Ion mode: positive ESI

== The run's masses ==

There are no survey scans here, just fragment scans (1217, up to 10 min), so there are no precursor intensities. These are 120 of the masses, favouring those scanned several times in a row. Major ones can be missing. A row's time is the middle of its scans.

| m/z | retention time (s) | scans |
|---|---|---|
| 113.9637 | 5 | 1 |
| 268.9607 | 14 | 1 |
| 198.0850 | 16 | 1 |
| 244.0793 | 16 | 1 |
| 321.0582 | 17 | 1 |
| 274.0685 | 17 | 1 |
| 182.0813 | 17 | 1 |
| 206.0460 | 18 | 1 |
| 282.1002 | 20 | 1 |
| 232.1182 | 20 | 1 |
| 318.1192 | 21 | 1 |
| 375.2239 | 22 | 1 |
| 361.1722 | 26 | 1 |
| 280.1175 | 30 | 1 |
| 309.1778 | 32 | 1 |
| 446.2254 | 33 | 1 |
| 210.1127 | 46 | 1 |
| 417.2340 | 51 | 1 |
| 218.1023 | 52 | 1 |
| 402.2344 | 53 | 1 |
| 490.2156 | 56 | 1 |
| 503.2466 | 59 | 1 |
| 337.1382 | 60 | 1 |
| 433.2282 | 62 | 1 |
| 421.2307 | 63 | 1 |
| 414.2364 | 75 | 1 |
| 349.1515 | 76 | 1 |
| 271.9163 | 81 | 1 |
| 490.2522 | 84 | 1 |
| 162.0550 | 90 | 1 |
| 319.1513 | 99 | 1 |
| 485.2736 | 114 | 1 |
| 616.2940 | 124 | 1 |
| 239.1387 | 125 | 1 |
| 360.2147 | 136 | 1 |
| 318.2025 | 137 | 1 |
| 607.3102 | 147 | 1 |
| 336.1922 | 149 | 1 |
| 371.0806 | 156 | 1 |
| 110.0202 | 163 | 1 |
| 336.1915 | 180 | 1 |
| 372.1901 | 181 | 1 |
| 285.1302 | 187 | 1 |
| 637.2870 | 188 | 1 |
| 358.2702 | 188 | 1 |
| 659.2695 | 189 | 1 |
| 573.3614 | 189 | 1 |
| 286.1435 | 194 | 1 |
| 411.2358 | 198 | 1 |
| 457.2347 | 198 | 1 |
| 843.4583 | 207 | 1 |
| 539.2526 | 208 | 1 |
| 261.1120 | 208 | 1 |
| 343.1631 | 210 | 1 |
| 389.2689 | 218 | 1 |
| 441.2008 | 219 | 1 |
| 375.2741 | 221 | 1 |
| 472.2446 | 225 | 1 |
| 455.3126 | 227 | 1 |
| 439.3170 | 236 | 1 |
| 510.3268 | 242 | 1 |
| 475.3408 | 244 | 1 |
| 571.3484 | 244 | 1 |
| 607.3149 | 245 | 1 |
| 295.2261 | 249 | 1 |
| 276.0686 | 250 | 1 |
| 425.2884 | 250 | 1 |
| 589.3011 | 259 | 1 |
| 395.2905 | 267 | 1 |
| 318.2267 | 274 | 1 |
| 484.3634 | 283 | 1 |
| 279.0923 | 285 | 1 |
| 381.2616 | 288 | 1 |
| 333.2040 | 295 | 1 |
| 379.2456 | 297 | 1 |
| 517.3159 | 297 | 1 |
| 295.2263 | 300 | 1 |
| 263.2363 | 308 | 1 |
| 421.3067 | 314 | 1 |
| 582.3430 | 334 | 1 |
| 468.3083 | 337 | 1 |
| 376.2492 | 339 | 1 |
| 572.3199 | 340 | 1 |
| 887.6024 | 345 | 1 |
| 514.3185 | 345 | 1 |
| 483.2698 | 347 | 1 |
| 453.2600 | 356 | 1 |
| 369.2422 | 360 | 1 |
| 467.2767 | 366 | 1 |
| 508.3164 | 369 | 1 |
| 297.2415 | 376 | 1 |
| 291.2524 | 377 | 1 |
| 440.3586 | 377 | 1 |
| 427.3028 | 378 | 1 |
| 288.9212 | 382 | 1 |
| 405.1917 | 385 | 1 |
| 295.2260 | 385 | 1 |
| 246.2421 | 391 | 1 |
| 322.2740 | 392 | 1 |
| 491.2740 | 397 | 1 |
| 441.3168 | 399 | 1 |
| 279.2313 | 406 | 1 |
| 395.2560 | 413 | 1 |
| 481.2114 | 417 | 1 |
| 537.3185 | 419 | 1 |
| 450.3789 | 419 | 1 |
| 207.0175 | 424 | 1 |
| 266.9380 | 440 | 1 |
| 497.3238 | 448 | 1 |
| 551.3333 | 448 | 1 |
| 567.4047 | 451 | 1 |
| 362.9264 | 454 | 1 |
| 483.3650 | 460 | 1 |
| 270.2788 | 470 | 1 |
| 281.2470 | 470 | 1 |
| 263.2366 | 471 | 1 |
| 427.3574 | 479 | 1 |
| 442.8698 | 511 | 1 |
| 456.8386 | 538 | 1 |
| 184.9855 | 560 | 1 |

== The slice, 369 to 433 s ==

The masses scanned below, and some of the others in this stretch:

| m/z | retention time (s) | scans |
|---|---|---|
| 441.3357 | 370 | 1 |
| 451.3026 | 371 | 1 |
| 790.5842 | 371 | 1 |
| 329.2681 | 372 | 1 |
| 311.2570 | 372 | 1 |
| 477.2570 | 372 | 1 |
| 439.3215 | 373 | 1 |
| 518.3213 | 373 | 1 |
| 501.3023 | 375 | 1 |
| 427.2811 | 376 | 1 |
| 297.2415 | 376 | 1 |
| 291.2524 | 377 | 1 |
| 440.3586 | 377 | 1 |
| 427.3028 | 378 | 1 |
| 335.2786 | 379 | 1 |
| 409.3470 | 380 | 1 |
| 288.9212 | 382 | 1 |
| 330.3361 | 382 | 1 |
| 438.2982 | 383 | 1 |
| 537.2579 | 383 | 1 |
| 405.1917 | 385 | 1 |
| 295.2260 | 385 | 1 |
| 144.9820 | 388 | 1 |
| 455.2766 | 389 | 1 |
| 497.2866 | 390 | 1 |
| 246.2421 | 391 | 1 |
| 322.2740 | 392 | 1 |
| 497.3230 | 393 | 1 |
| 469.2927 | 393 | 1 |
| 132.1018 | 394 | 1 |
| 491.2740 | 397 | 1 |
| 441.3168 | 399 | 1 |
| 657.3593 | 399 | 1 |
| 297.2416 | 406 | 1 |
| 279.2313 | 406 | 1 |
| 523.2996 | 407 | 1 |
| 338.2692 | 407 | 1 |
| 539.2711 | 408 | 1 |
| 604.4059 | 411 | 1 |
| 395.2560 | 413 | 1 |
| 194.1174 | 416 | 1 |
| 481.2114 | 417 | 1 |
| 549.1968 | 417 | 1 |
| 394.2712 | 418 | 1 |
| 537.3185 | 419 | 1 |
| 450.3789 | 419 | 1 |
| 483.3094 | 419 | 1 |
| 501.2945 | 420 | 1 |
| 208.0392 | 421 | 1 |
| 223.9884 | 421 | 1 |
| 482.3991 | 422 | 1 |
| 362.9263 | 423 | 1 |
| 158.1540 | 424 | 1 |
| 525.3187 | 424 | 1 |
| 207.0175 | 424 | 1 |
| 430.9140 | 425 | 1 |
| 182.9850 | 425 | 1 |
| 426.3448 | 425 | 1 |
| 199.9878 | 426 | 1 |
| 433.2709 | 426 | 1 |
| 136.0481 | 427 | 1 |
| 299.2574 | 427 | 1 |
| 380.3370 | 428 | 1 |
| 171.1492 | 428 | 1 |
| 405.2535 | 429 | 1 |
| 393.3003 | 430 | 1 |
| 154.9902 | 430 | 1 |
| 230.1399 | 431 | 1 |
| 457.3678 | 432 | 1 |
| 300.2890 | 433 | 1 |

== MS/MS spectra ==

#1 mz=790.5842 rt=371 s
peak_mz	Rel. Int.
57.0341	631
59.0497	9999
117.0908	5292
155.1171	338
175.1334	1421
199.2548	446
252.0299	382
[M+NH4]+ of C39H80O14; a weak lead is CC(O)COC(C)COC(C)COC(C)COC(C)COC(C)COC(C)COC(C)COC(C)COC(C)COC(C)COC(C)COC(C)CO or something close to it. Class: Organooxygen compounds.
Annotated peaks:
  175.1334: C9H19O3+
  117.0908: C6H13O2+
  59.0497: C3H7O+
  57.0341: C3H5O+
Ranked candidates for C39H80O14 [M+NH4]+:
  CC(O)COC(C)COC(C)COC(C)COC(C)COC(C)COC(C)COC(C)COC(C)COC(C)COC(C)COC(C)COC(C)CO (45%)
  not listed (55%)

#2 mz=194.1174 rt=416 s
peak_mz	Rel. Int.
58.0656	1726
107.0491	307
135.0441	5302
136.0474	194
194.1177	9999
Tentatively (4-carboxyphenyl)methyl-trimethylazanium, C[N+](C)(C)Cc1ccc(C(=O)O)cc1 (C11H16NO2, [M]+).
Annotated peaks:
  194.1177: C11H16NO2+ (precursor)
  135.0441: C8H7O2+ (C3H9N lost)
  107.0491: C7H7O+ (C4H9NO lost)
  58.0656: C3H8N+ (C8H8O2 lost)
Ranked candidates for C11H16NO2 [M]+:
  (4-carboxyphenyl)methyl-trimethylazanium, C[N+](C)(C)Cc1ccc(C(=O)O)cc1 (58%)
  (3-carboxyphenyl)methyl-trimethylazanium, C[N+](C)(C)Cc1cccc(C(=O)O)c1 (6%)
  not listed (36%)

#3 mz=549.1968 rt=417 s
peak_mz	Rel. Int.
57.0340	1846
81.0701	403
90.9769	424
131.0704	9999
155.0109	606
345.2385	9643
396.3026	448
By mass alone: 57.0340 C3H5O+. Tentative formulas, best first: C25H34NaO12+ 0.15. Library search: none.

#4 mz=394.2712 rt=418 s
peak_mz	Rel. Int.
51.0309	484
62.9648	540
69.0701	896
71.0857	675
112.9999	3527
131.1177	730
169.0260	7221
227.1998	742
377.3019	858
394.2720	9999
Best ion formula, uncertain: C19H41NO5P+. This scan alone may not settle the call.
Annotated peaks:
  394.2720: C19H41NO5P+ (precursor)
  227.1998: C14H27O2+ (C5H14NO3P lost)
  169.0260: C4H10O5P+
  112.9999: CH6O4P+
  71.0857: C5H11+
  69.0701: C5H9+
Ranked candidates for C19H40NO5P [M+H]+:
  hexadecyl methyl 2-nitrosoethyl phosphate, CCCCCCCCCCCCCCCCOP(=O)(OC)OCCN=O (11%)
  CCCCCCCCCCCCCCC1OP(=O)(OC)OC1C(N)CO (4%)
  not listed (85%)

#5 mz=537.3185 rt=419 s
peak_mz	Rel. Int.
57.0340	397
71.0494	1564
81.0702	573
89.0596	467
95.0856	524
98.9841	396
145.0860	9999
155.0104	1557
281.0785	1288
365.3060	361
Best ion formula, uncertain: C26H50O9P+.
Annotated peaks:
  281.0785: C10H18O7P+
  155.0104: C3H8O5P+
  145.0860: C7H13O3+
  95.0856: C7H11+
  89.0596: C4H9O2+
  81.0702: C6H9+
  71.0494: C4H7O+

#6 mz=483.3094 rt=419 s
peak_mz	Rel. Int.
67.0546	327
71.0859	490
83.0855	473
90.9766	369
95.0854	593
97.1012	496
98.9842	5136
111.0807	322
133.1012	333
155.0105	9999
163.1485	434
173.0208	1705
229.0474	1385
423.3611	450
Tentatively the lipid LPG O-17:1 (C23H47O8P, [M+H]+).
Annotated peaks:
  229.0474: C6H14O7P+
  173.0208: C3H10O6P+
  163.1485: C12H19+
  155.0105: C3H8O5P+
  98.9842: H4O4P+
  97.1012: C7H13+
  95.0854: C7H11+
  83.0855: C6H11+
  71.0859: C5H11+

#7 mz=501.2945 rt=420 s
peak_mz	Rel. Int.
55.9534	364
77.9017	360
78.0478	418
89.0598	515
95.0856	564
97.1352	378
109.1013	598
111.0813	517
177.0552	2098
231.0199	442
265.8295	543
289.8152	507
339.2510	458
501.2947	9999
Best ion formula, uncertain: C24H47NaO7P+. This ion alone may not settle the call.
Annotated peaks:
  501.2947: C24H47NaO7P+ (precursor)
  339.2510: C18H36NaO4+ (C6H11O3P lost)
  177.0552: C10H9O3+
  111.0813: C7H11O+
  109.1013: C8H13+
  95.0856: C7H11+

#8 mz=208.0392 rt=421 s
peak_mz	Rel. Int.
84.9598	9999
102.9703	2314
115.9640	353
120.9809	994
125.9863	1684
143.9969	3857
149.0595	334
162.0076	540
Reads as calcium adduct ion (CaC7H10N3O2+).

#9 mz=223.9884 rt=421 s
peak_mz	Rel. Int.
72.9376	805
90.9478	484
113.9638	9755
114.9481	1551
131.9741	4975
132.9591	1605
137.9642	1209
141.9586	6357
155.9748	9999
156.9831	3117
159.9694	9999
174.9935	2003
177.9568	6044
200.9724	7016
Likely inorganic or metal-containing ion.

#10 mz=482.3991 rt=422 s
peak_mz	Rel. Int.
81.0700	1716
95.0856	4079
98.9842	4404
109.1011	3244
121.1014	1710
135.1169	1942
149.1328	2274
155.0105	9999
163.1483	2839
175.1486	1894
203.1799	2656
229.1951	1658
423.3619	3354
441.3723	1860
Best ion formula, uncertain: C32H52NO2+. This ion alone may not settle the call.
Annotated peaks:
  441.3723: C30H49O2+ (C2H3N lost)
  423.3619: C30H47O+ (C2H5NO lost)
  229.1951: C17H25+
  203.1799: C15H23+
  175.1486: C13H19+
  163.1483: C12H19+
  149.1328: C11H17+
  135.1169: C10H15+
  121.1014: C9H13+
  109.1011: C8H13+
  95.0856: C7H11+
  81.0700: C6H9+

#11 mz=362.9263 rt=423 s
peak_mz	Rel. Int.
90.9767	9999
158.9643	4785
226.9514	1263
Likely salt cluster ion.

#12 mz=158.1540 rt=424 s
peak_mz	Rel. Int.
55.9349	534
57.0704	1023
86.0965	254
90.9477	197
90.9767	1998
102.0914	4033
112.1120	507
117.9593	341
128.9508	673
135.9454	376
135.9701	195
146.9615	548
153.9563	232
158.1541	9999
Ion C9H20NO+, likely [M+H]+ of C9H19NO; structure open. This scan alone may not settle the call.
Annotated peaks:
  158.1541: C9H20NO+ (precursor)
  112.1120: C7H14N+ (C2H6O lost)
  102.0914: C5H12NO+ (C4H8 lost)
  86.0965: C5H12N+ (C4H8O lost)
  57.0704: C4H9+ (C5H11NO lost)
Ranked candidates for C9H19NO [M+H]+:
  3-methyl-N-(2-methylpropyl)butanamide, CC(C)CNC(=O)CC(C)C (5%)
  N-(2-methylpropyl)pentanamide, CCCCC(=O)NCC(C)C (5%)
  N,N-dibutylformamide, CCCCN(C=O)CCCC (4%)
  not listed (86%)

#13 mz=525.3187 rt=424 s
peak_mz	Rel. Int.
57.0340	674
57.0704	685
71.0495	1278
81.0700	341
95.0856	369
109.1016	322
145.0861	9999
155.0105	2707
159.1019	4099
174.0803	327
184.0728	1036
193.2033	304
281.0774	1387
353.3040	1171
Best ion formula, uncertain: C25H50O9P+.
Annotated peaks:
  353.3040: C22H41O3+ (C3H9O6P lost)
  281.0774: C10H18O7P+
  159.1019: C8H15O3+
  155.0105: C3H8O5P+
  145.0861: C7H13O3+
  71.0495: C4H7O+
  57.0704: C4H9+
  57.0340: C3H5O+

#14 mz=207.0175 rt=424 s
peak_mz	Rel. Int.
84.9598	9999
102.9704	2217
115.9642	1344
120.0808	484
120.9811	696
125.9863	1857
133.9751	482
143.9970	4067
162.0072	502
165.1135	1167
Likely inorganic or metal-containing ion.

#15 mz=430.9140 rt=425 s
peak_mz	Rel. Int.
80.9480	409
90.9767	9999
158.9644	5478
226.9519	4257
Likely salt cluster ion.

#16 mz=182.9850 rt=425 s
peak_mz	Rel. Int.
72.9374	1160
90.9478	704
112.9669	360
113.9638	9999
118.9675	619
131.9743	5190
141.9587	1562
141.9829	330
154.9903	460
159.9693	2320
Likely inorganic or metal-containing ion.

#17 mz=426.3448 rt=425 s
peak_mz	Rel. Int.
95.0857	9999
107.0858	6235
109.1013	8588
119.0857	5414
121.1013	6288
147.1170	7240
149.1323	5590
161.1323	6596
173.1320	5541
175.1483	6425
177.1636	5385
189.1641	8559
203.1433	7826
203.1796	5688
Best ion formula, uncertain: C29H45O2+. What was isolated is the M+1 isotope of that ion.

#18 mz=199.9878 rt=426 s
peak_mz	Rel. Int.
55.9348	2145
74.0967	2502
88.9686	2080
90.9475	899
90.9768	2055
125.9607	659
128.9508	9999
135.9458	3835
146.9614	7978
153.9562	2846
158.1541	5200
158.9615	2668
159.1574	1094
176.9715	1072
Likely inorganic or metal-containing ion.

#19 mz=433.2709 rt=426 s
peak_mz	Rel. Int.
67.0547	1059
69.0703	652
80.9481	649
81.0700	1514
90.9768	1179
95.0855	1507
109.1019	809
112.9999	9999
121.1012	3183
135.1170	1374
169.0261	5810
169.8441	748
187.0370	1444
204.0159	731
Ion C22H42O6P+, likely [M+H]+ of C22H41O6P; structure open.
Annotated peaks:
  187.0370: C4H12O6P+
  169.0261: C4H10O5P+
  135.1170: C10H15+
  121.1012: C9H13+
  112.9999: CH6O4P+
  109.1019: C8H13+
  95.0855: C7H11+
  81.0700: C6H9+
  69.0703: C5H9+
  67.0547: C5H7+
Ranked candidates:
  CCCCCCCCC=CCCCCCCCC(=O)OCC1COP(=O)(OC)O1 as [M+H]+ (26%)
  CCCCCC=CCC=CCCCCCCC=COCC(O)COP(=O)(O)OC as [M+H]+ (in silico) (9%)
  CCCCCCCCC=CCCCCCCCC(=O)OCC(O)COP(=O)(O)OC as [M+H-H2O]+ (3%)
  not listed (62%)

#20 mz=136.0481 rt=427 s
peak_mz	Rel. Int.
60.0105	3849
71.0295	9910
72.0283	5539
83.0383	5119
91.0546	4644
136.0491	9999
Best ion formula, uncertain: C4H7N3NaO+. This ion alone may not settle the call.

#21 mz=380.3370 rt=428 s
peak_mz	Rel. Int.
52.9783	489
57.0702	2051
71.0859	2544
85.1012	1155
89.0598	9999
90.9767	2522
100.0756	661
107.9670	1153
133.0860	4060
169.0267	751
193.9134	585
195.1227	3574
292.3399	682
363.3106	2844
Likely 3,6,9,12-Tetraoxatetracosan-1-ol, CCCCCCCCCCCCOCCOCCOCCOCCO or a close isomer (C20H42O5, [M+NH4]+).
Annotated peaks:
  363.3106: C20H43O5+ (NH3 lost)
  195.1227: C8H19O5+ (C12H27N lost)
  85.1012: C6H13+
  71.0859: C5H11+
  57.0702: C4H9+

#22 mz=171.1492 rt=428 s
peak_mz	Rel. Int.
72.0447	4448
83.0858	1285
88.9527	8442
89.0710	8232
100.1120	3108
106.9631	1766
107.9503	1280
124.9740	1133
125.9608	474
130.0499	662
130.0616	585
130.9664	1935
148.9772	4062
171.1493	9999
Ion C9H19N2O+, likely [M+H]+ of C9H18N2O; structure open.

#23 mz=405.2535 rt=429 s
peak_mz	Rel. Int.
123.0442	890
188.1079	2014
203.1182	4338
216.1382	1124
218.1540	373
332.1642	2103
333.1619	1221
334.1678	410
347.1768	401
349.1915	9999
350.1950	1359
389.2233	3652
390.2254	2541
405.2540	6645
Best ion formula, uncertain: C26H33N2O2+.
Annotated peaks:
  405.2540: C26H33N2O2+ (precursor)
  389.2233: C25H29N2O2+ (CH4 lost)
  349.1915: C22H25N2O2+ (C4H8 lost)
  347.1768: C22H23N2O2+ (C4H10 lost)
  333.1619: C21H21N2O2+ (C5H12 lost)
  332.1642: C22H22NO2+ (C4H11N lost)
  216.1382: C14H18NO+ (C12H15NO lost)
  203.1182: C12H15N2O+
  188.1079: C12H14NO+
  123.0442: C7H7O2+

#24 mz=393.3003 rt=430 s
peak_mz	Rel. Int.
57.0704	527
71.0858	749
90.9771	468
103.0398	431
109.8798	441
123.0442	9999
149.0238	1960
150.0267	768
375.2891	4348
Ion C24H41O4+, likely [M+H]+ of C24H40O4; structure open.
Annotated peaks:
  375.2891: C24H39O3+ (H2O lost)
  149.0238: C8H5O3+
  123.0442: C7H7O2+
  103.0398: C4H7O3+
  71.0858: C5H11+
  57.0704: C4H9+

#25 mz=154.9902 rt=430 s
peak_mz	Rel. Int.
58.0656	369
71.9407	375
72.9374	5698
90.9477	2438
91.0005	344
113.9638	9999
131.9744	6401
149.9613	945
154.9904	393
Likely inorganic or metal-containing ion.

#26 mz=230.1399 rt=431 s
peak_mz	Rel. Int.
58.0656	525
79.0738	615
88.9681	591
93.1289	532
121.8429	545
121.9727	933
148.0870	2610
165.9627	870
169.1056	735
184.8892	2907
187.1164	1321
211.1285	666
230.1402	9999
Best ion formula, uncertain: C12H16N5+. This scan alone may not settle the call.

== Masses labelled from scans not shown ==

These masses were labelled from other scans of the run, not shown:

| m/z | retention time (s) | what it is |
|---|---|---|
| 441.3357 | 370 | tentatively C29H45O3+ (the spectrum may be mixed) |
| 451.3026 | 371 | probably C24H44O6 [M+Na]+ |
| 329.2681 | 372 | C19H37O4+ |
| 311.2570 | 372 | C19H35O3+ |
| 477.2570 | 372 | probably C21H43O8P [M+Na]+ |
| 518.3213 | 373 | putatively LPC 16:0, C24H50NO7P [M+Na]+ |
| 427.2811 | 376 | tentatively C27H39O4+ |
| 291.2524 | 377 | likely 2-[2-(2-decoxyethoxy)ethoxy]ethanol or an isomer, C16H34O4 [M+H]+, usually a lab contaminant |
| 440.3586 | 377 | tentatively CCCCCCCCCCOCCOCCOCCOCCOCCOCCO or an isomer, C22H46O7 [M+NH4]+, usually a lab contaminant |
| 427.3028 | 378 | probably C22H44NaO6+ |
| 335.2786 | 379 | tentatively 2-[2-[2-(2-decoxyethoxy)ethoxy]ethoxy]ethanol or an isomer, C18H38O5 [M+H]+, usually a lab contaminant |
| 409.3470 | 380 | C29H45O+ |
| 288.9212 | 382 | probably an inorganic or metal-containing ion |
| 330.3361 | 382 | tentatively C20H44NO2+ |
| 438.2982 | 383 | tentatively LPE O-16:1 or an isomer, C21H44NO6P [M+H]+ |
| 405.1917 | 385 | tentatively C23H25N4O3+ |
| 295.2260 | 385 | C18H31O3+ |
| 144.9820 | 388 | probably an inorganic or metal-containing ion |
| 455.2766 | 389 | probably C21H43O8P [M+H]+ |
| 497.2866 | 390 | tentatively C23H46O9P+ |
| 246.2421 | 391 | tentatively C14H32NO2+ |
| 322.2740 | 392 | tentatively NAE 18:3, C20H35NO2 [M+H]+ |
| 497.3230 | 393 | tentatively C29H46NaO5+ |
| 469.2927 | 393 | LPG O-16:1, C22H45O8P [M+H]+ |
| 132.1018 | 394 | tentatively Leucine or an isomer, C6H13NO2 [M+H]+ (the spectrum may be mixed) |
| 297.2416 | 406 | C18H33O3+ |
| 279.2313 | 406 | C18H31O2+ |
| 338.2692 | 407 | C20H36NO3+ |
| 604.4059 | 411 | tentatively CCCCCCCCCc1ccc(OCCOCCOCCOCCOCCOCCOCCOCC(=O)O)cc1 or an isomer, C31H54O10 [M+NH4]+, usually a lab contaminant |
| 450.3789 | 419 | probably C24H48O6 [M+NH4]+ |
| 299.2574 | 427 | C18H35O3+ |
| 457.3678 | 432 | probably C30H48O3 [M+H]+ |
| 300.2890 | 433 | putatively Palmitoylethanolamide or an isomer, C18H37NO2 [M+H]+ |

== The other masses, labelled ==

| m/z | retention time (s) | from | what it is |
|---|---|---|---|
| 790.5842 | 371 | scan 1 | tentatively CC(O)COC(C)COC(C)COC(C)COC(C)COC(C)COC(C)COC(C)COC(C)COC(C)COC(C)COC(C)COC(C)CO or an isomer, C39H80O14 [M+NH4]+, usually a lab contaminant |
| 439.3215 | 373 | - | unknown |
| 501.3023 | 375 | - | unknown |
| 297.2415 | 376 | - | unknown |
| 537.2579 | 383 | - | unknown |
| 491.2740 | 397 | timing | probably [M+Na]+ of the molecule that gives 469.2927 (LPG O-16:1) |
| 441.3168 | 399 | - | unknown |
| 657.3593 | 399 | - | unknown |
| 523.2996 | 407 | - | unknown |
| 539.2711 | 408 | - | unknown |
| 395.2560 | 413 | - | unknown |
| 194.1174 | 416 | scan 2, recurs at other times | tentatively (4-carboxyphenyl)methyl-trimethylazanium, C11H16NO2 [M]+, usually a lab contaminant (perhaps background, or a peak's tail) |
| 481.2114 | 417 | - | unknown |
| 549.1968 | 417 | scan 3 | unknown |
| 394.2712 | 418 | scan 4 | tentatively C19H41NO5P+ |
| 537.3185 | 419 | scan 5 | tentatively C26H50O9P+ |
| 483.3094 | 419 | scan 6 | tentatively LPG O-17:1, C23H47O8P [M+H]+ |
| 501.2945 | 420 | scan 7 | tentatively C24H47NaO7P+ |
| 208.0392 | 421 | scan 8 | probably a calcium adduct ion |
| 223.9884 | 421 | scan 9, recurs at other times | probably an inorganic or metal-containing ion (perhaps background, or a peak's tail) |
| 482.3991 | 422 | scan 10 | tentatively C32H52NO2+ |
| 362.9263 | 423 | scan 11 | probably a salt cluster ion |
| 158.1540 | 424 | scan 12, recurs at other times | probably C9H19NO [M+H]+ (perhaps background, or a peak's tail) |
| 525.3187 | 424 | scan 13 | tentatively C25H50O9P+ |
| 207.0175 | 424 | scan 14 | probably an inorganic or metal-containing ion |
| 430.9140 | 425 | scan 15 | probably a salt cluster ion |
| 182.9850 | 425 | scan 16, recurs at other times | probably an inorganic or metal-containing ion (perhaps background, or a peak's tail) |
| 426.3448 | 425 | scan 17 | perhaps an isotope peak of C29H45O2+ |
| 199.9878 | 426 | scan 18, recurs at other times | probably an inorganic or metal-containing ion (perhaps background, or a peak's tail) |
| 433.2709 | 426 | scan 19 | probably C22H41O6P [M+H]+ |
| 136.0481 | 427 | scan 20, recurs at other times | tentatively C4H7N3NaO+ (perhaps background, or a peak's tail) |
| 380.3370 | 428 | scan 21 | likely 3,6,9,12-Tetraoxatetracosan-1-ol or an isomer, C20H42O5 [M+NH4]+, usually a lab contaminant |
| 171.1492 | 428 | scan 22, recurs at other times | probably C9H18N2O [M+H]+ (perhaps background, or a peak's tail) |
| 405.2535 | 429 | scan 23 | tentatively C26H33N2O2+ |
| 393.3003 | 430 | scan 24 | probably C24H40O4 [M+H]+ |
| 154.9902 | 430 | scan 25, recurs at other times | probably an inorganic or metal-containing ion (perhaps background, or a peak's tail) |
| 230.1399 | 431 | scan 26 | tentatively C12H16N5+ |

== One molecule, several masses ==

- At 393 s, 2 masses probably come from one molecule, LPG O-16:1 (C22H45O8P): 469.2927 [M+H]+ and 491.2740 [M+Na]+.